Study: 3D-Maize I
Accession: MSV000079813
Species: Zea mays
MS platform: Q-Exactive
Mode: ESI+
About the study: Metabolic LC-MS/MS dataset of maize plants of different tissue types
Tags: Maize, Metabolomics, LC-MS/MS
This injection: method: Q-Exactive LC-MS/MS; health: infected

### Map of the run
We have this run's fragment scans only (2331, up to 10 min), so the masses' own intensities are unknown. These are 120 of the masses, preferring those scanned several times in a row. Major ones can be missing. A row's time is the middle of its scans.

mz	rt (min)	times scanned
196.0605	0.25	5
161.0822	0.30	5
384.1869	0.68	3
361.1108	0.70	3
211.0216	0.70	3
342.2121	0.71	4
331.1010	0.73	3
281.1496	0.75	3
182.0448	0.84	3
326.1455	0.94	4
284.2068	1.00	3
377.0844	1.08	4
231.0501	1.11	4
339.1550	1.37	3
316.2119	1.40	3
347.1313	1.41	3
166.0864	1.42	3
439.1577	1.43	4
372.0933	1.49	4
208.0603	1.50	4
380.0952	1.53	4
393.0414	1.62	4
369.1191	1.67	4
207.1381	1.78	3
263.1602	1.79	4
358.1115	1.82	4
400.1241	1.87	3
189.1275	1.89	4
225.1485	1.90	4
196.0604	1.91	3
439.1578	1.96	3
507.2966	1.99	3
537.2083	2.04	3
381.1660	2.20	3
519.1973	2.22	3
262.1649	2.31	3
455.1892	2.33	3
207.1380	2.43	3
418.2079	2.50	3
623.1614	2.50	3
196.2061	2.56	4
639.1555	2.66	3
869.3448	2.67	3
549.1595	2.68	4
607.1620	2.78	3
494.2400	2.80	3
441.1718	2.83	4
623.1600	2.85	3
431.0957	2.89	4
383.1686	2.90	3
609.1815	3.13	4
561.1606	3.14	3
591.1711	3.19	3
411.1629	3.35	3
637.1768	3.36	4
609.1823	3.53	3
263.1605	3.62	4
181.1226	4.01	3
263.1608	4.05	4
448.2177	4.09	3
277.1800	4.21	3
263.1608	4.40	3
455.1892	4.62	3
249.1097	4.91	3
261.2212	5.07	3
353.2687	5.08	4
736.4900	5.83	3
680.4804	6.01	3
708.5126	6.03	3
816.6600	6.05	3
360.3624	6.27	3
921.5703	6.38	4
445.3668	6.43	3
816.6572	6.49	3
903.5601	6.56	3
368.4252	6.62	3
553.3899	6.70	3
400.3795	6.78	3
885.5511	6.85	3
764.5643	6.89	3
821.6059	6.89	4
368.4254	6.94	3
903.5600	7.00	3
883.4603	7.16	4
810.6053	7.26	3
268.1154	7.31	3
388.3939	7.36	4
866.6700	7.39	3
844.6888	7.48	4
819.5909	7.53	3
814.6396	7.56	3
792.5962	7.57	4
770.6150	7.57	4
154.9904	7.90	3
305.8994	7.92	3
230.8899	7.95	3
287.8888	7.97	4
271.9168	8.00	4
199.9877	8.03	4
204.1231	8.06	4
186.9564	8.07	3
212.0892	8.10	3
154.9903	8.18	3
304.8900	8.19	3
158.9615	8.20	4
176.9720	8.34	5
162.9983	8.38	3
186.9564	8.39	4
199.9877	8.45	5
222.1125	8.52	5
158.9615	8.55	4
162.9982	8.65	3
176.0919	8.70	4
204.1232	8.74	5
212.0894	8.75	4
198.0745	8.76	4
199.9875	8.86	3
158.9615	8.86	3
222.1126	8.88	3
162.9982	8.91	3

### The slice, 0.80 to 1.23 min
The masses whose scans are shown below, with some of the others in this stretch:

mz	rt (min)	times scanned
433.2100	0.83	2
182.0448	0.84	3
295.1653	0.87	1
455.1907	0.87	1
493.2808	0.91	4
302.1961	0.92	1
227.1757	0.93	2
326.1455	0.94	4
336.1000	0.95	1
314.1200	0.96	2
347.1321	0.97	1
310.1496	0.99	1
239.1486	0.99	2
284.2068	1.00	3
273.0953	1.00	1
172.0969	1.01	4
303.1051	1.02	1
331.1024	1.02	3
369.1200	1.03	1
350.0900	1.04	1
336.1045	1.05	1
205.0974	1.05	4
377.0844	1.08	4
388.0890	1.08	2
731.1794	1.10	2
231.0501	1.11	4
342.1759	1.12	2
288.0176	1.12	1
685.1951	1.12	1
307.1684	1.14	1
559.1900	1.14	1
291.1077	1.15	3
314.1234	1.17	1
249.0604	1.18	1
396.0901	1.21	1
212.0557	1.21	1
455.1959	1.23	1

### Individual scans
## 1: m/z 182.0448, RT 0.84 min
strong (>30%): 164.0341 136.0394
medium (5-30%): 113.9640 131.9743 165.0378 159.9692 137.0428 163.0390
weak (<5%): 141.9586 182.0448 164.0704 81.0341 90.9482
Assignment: Losses from the precursor: H2O to 164.0341, CH2O2 to 136.0394. Assigned ions: 164.0341 C8H6NO3+, 136.0394 C7H6NO2+. Likely DIBOA, O=C1C(O)Oc2ccccc2N1O (C8H7NO4, [M+H]+).
Candidates for C8H7NO4 [M+H]+, with the chance of each: DIBOA, O=C1C(O)Oc2ccccc2N1O, p=76%; O=C1Nc2ccc(O)cc2OC1O, p=4%; other, p=20%

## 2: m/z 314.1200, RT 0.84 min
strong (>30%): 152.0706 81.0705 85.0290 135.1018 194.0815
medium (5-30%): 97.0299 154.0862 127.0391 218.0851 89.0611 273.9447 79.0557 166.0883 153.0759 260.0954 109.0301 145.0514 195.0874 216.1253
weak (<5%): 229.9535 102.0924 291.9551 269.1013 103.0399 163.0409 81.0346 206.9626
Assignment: Small ions: 135.1018 C6H15O3+, 85.0290 C4H5O2+, 81.0705 C6H9+. Tentative formulas, best first: C18H17FNO3+ 0.13. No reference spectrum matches.

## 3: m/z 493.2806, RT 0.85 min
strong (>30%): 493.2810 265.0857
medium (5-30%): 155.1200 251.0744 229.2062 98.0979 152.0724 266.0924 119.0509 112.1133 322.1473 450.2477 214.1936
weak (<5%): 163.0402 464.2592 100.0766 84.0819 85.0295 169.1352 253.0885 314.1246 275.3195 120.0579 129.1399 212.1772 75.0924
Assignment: Ion formula C28H37N4O4+; adduct and structure open. A better scan would help confirm this.

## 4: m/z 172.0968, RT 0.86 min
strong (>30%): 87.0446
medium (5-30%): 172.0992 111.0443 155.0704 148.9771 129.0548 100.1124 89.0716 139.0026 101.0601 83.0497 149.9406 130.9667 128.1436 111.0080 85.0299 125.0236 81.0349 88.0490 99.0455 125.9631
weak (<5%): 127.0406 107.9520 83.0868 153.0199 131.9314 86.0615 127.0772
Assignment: Losses from the precursor: NH3 to 155.0704. Assigned product ions: 155.0704 C8H11O3+, 111.0443 C6H7O2+, 87.0446 C4H7O2+. Tentative composition C8H14NO3+.

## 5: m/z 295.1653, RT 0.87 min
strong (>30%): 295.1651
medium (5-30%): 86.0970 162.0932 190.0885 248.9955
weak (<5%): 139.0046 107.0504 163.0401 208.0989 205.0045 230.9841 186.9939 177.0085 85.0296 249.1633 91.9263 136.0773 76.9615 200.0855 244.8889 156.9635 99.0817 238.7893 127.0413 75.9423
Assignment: Tentative composition C15H23N2O4+.

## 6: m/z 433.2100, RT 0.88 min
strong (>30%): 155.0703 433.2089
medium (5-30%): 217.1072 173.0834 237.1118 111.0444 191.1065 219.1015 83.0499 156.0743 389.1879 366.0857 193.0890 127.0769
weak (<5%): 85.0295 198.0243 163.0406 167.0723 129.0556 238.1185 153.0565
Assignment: Small ions: 111.0444 C6H7O2+, 83.0499 C5H7O+. No confident formula. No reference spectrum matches.

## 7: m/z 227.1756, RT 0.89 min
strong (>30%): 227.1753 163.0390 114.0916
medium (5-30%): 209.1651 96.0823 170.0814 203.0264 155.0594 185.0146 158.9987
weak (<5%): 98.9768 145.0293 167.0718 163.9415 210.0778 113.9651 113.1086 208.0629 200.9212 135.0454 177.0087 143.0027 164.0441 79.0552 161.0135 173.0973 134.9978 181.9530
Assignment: Losses from the precursor: H2O to 209.1651. Tentative composition C12H23N2O2+.

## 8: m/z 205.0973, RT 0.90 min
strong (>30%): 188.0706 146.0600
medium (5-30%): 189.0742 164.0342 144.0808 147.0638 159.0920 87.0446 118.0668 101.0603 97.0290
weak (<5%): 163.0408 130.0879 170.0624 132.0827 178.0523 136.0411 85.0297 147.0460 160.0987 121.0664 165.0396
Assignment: Losses from the precursor: NH3 to 188.0706. Fragments: 188.0706 C11H10NO2+, 146.0600 C9H8NO+. Likely Tryptophan, NC(Cc1c[nH]c2ccccc12)C(=O)O (C11H12N2O2, [M+H]+). Likely class: Indoles and derivatives.
Candidates for C11H12N2O2 [M+H]+, with the chance of each: Tryptophan, NC(Cc1c[nH]c2ccccc12)C(=O)O, p=82%; other, p=18%

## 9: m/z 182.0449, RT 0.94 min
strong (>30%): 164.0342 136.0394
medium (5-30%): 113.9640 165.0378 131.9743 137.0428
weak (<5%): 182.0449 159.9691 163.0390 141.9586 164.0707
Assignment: Losses from the precursor: H2O to 164.0342, CH2O2 to 136.0394. Likely DIBOA, O=C1C(O)Oc2ccccc2N1O (C8H7NO4, [M+H]+).
Candidates for C8H7NO4 [M+H]+, with the chance of each: DIBOA, O=C1C(O)Oc2ccccc2N1O, p=76%; O=C1Nc2ccc(O)cc2OC1O, p=4%; other, p=20%

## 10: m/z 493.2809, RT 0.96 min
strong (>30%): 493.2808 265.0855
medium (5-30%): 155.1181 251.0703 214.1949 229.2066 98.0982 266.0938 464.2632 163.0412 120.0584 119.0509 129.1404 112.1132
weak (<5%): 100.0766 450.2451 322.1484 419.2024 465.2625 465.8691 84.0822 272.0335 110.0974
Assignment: [M+H]+ of C28H36N4O4; a weak lead is O=C1C2c3cc(ccc3OC2c2ccc(O)cc2)C2CC(O)=NCCCN1CCCCNCCCN2 or something close to it. Likely class: 2-arylbenzofuran flavonoids. A better scan would help confirm this.
Candidates for C28H36N4O4 [M+H]+, with the chance of each: O=C1C2c3cc(ccc3OC2c2ccc(O)cc2)C2CC(O)=NCCCN1CCCCNCCCN2, p=30%; O=C1CC2NCCCCNCCCN(CCCN1)C(=O)C1c3cc2ccc3OC1c1ccc(O)cc1, p=7%; O=C1CC2NCCCNCCCCN(CCCN1)C(=O)C=Cc1ccc(O)c(c1)Oc1ccc2cc1, p=6%; O=C1CC2NCCCNCCCCN(CCCN1)C(=O)C1c3c(cccc32)OC1c1ccc(O)cc1, p=5%; other, p=52%

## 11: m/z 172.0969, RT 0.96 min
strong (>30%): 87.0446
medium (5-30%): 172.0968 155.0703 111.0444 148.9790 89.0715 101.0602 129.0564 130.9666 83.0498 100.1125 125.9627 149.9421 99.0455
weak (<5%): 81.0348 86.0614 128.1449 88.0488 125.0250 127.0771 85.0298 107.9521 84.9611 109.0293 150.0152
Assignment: Losses from the precursor: NH3 to 155.0703. Tentative composition C8H14NO3+. A better scan would help confirm this.

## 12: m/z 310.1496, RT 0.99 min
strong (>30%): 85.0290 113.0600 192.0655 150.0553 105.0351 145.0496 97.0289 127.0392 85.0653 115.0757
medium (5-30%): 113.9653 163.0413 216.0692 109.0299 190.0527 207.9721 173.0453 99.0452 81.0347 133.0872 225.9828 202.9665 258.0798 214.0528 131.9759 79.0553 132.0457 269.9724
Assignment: Fragment formulas: 192.0655 C10H10NO3+, 113.0600 C6H9O2+, 85.0290 C4H5O2+. Tentative composition C12H24NO8+.

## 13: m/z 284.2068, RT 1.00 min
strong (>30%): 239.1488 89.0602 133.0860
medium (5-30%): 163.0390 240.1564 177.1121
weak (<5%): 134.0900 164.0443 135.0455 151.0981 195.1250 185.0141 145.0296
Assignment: Losses from the precursor: C2H7N to 239.1488. Tentatively 3,6,9,12,15-Pentaoxaheptadecan-1-ol, CCOCCOCCOCCOCCOCCO (C12H26O6, [M+NH4]+). Likely class: Organooxygen compounds.
Candidates for C12H26O6 [M+NH4]+, with the chance of each: 3,6,9,12,15-Pentaoxaheptadecan-1-ol, CCOCCOCCOCCOCCOCCO, p=53%; other, p=47%

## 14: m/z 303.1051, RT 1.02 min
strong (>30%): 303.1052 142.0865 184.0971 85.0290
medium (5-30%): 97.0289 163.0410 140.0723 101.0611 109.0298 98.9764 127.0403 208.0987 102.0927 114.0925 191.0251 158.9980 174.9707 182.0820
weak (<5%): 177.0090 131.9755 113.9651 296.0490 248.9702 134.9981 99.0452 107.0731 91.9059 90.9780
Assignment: Ion formula C11H20NaO8+; adduct and structure open. Another ion of the same compound would help confirm this.

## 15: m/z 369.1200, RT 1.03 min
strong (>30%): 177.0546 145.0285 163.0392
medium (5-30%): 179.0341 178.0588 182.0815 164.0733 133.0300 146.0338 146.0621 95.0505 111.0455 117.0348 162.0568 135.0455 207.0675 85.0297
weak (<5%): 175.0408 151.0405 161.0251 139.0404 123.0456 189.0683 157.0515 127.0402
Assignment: Likely formula C17H20O9 ([M+H]+, ion C17H21O9+). A better scan would help confirm this.
Candidates for C17H20O9 [M+H]+, with the chance of each: 4-Feruloylquinic acid, COc1cc(C=CC(=O)OC2C(O)CC(O)(C(=O)O)CC2O)ccc1O, p=8%; 3-O-Feruloylquinic acid, COc1cc(C=CC(=O)OC2CC(O)(C(=O)O)CC(O)C2O)ccc1O, p=6%; COc1ccc(C=CC(=O)OC2C(O)CC(O)(C(=O)O)CC2O)cc1O, p=3%; other, p=83%

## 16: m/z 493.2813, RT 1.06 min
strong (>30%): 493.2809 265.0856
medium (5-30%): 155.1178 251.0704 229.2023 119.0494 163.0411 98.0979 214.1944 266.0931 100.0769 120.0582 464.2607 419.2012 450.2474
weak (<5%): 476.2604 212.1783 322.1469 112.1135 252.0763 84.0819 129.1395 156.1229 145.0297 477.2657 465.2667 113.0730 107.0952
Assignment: Peaks explained: 265.0856 C17H13O3+, 155.1178 C8H15N2O+. [M+H]+ of C28H36N4O4; a weak lead is O=C1C2c3cc(ccc3OC2c2ccc(O)cc2)C2CC(O)=NCCCN1CCCCNCCCN2 or something close to it. Likely class: 2-arylbenzofuran flavonoids.
Candidates for C28H36N4O4 [M+H]+, with the chance of each: O=C1C2c3cc(ccc3OC2c2ccc(O)cc2)C2CC(O)=NCCCN1CCCCNCCCN2, p=35%; O=C1CC2NCCCNCCCCN(CCCN1)C(=O)C=Cc1ccc(O)c(c1)Oc1ccc2cc1, p=12%; O=C1CC2NCCCNCCCCN(CCCN1)C(=O)C1c3c(cccc32)OC1c1ccc(O)cc1, p=11%; O=C1CC2NCCCCNCCCN(CCCN1)C(=O)C1c3cc2ccc3OC1c1ccc(O)cc1, p=6%; other, p=36%

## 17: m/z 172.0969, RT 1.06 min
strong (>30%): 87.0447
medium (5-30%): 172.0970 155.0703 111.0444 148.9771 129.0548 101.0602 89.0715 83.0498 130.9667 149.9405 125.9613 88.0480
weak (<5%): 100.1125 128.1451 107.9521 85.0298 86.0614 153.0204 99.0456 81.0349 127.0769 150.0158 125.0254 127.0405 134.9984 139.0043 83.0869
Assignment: Losses from the precursor: NH3 to 155.0703. Peaks explained: 155.0703 C8H11O3+, 129.0548 C6H9O3+, 111.0444 C6H7O2+, 101.0602 C5H9O2+, 87.0447 C4H7O2+, 83.0498 C5H7O+. Tentative composition C8H14NO3+.

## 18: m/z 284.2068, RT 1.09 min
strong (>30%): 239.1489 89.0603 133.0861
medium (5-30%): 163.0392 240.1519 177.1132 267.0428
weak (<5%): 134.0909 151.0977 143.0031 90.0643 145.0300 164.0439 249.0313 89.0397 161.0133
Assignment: Losses from the precursor: C2H7N to 239.1489. Tentatively 3,6,9,12,15-Pentaoxaheptadecan-1-ol, CCOCCOCCOCCOCCOCCO (C12H26O6, [M+NH4]+). Likely class: Organooxygen compounds. A better scan would help confirm this.
Candidates for C12H26O6 [M+NH4]+, with the chance of each: 3,6,9,12,15-Pentaoxaheptadecan-1-ol, CCOCCOCCOCCOCCOCCO, p=50%; other, p=50%

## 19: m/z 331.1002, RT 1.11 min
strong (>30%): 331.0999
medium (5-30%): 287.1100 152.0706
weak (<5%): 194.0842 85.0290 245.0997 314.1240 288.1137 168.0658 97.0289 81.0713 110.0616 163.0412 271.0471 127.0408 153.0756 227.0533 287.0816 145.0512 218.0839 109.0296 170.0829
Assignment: Losses from the precursor: CO2 to 287.1100, C3H2O3 to 245.0997. Fragment formulas: 287.1100 C11H20NaO7+, 245.0997 C9H18NaO6+, 85.0290 C4H5O2+. Tentative composition C12H20NaO9+.

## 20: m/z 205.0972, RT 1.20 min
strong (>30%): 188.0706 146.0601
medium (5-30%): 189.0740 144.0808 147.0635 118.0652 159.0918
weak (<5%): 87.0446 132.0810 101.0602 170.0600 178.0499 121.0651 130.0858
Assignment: Losses: H3N (ammonia) to 188.0706. [M+H]+, C11H12N2O2, NC(Cc1c[nH]c2ccccc12)C(=O)O, Tryptophan [level 2] The spectrum does not separate it from O=C(O)CNCc1c[nH]c2ccccc12. (Organoheterocyclic compounds / Indoles and derivatives)

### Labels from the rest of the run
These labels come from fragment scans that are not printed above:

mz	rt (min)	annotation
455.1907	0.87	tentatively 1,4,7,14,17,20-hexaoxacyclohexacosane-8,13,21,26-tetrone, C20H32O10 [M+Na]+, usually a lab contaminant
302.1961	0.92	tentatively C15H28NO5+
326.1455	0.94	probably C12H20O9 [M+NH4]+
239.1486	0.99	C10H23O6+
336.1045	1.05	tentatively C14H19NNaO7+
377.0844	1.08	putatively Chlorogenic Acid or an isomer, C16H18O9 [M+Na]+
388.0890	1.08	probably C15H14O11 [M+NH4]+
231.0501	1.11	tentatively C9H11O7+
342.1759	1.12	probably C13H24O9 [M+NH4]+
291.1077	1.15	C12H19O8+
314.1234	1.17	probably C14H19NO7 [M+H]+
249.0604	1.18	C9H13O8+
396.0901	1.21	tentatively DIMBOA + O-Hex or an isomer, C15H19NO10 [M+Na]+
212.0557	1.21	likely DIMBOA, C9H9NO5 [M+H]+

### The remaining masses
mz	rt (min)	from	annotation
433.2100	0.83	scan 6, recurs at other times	unknown (perhaps background, or a peak's tail)
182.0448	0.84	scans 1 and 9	likely DIBOA, C8H7NO4 [M+H]+
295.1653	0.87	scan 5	tentatively C15H23N2O4+
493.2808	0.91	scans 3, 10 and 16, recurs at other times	tentatively O=C1C2c3cc(ccc3OC2c2ccc(O)cc2)C2CC(O)=NCCCN1CCCCNCCCN2 or an isomer, C28H36N4O4 [M+H]+ (perhaps background, or a peak's tail)
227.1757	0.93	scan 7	tentatively C12H23N2O2+
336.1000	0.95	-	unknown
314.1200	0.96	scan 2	unknown
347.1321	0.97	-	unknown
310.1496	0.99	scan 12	tentatively C12H24NO8+
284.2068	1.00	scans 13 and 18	tentatively 3,6,9,12,15-Pentaoxaheptadecan-1-ol, C12H26O6 [M+NH4]+, usually a lab contaminant
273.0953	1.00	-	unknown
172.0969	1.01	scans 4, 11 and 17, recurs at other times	tentatively C8H14NO3+ (perhaps background, or a peak's tail)
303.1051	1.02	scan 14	probably C11H20NaO8+
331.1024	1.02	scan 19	tentatively C12H20NaO9+
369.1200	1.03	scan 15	probably C17H20O9 [M+H]+
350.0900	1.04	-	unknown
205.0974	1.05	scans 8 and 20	likely Tryptophan, C11H12N2O2 [M+H]+
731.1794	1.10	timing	probably [2M+Na]+ of the molecule that gives 377.0844 (putatively Chlorogenic Acid or an isomer)
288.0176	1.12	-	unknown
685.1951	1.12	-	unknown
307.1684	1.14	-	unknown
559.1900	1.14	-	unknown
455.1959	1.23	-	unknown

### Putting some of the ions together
- At 1.08 min, 2 masses probably come from one molecule, putatively Chlorogenic Acid or an isomer (C16H18O9): 377.0844 [M+Na]+ and 731.1794 [2M+Na]+.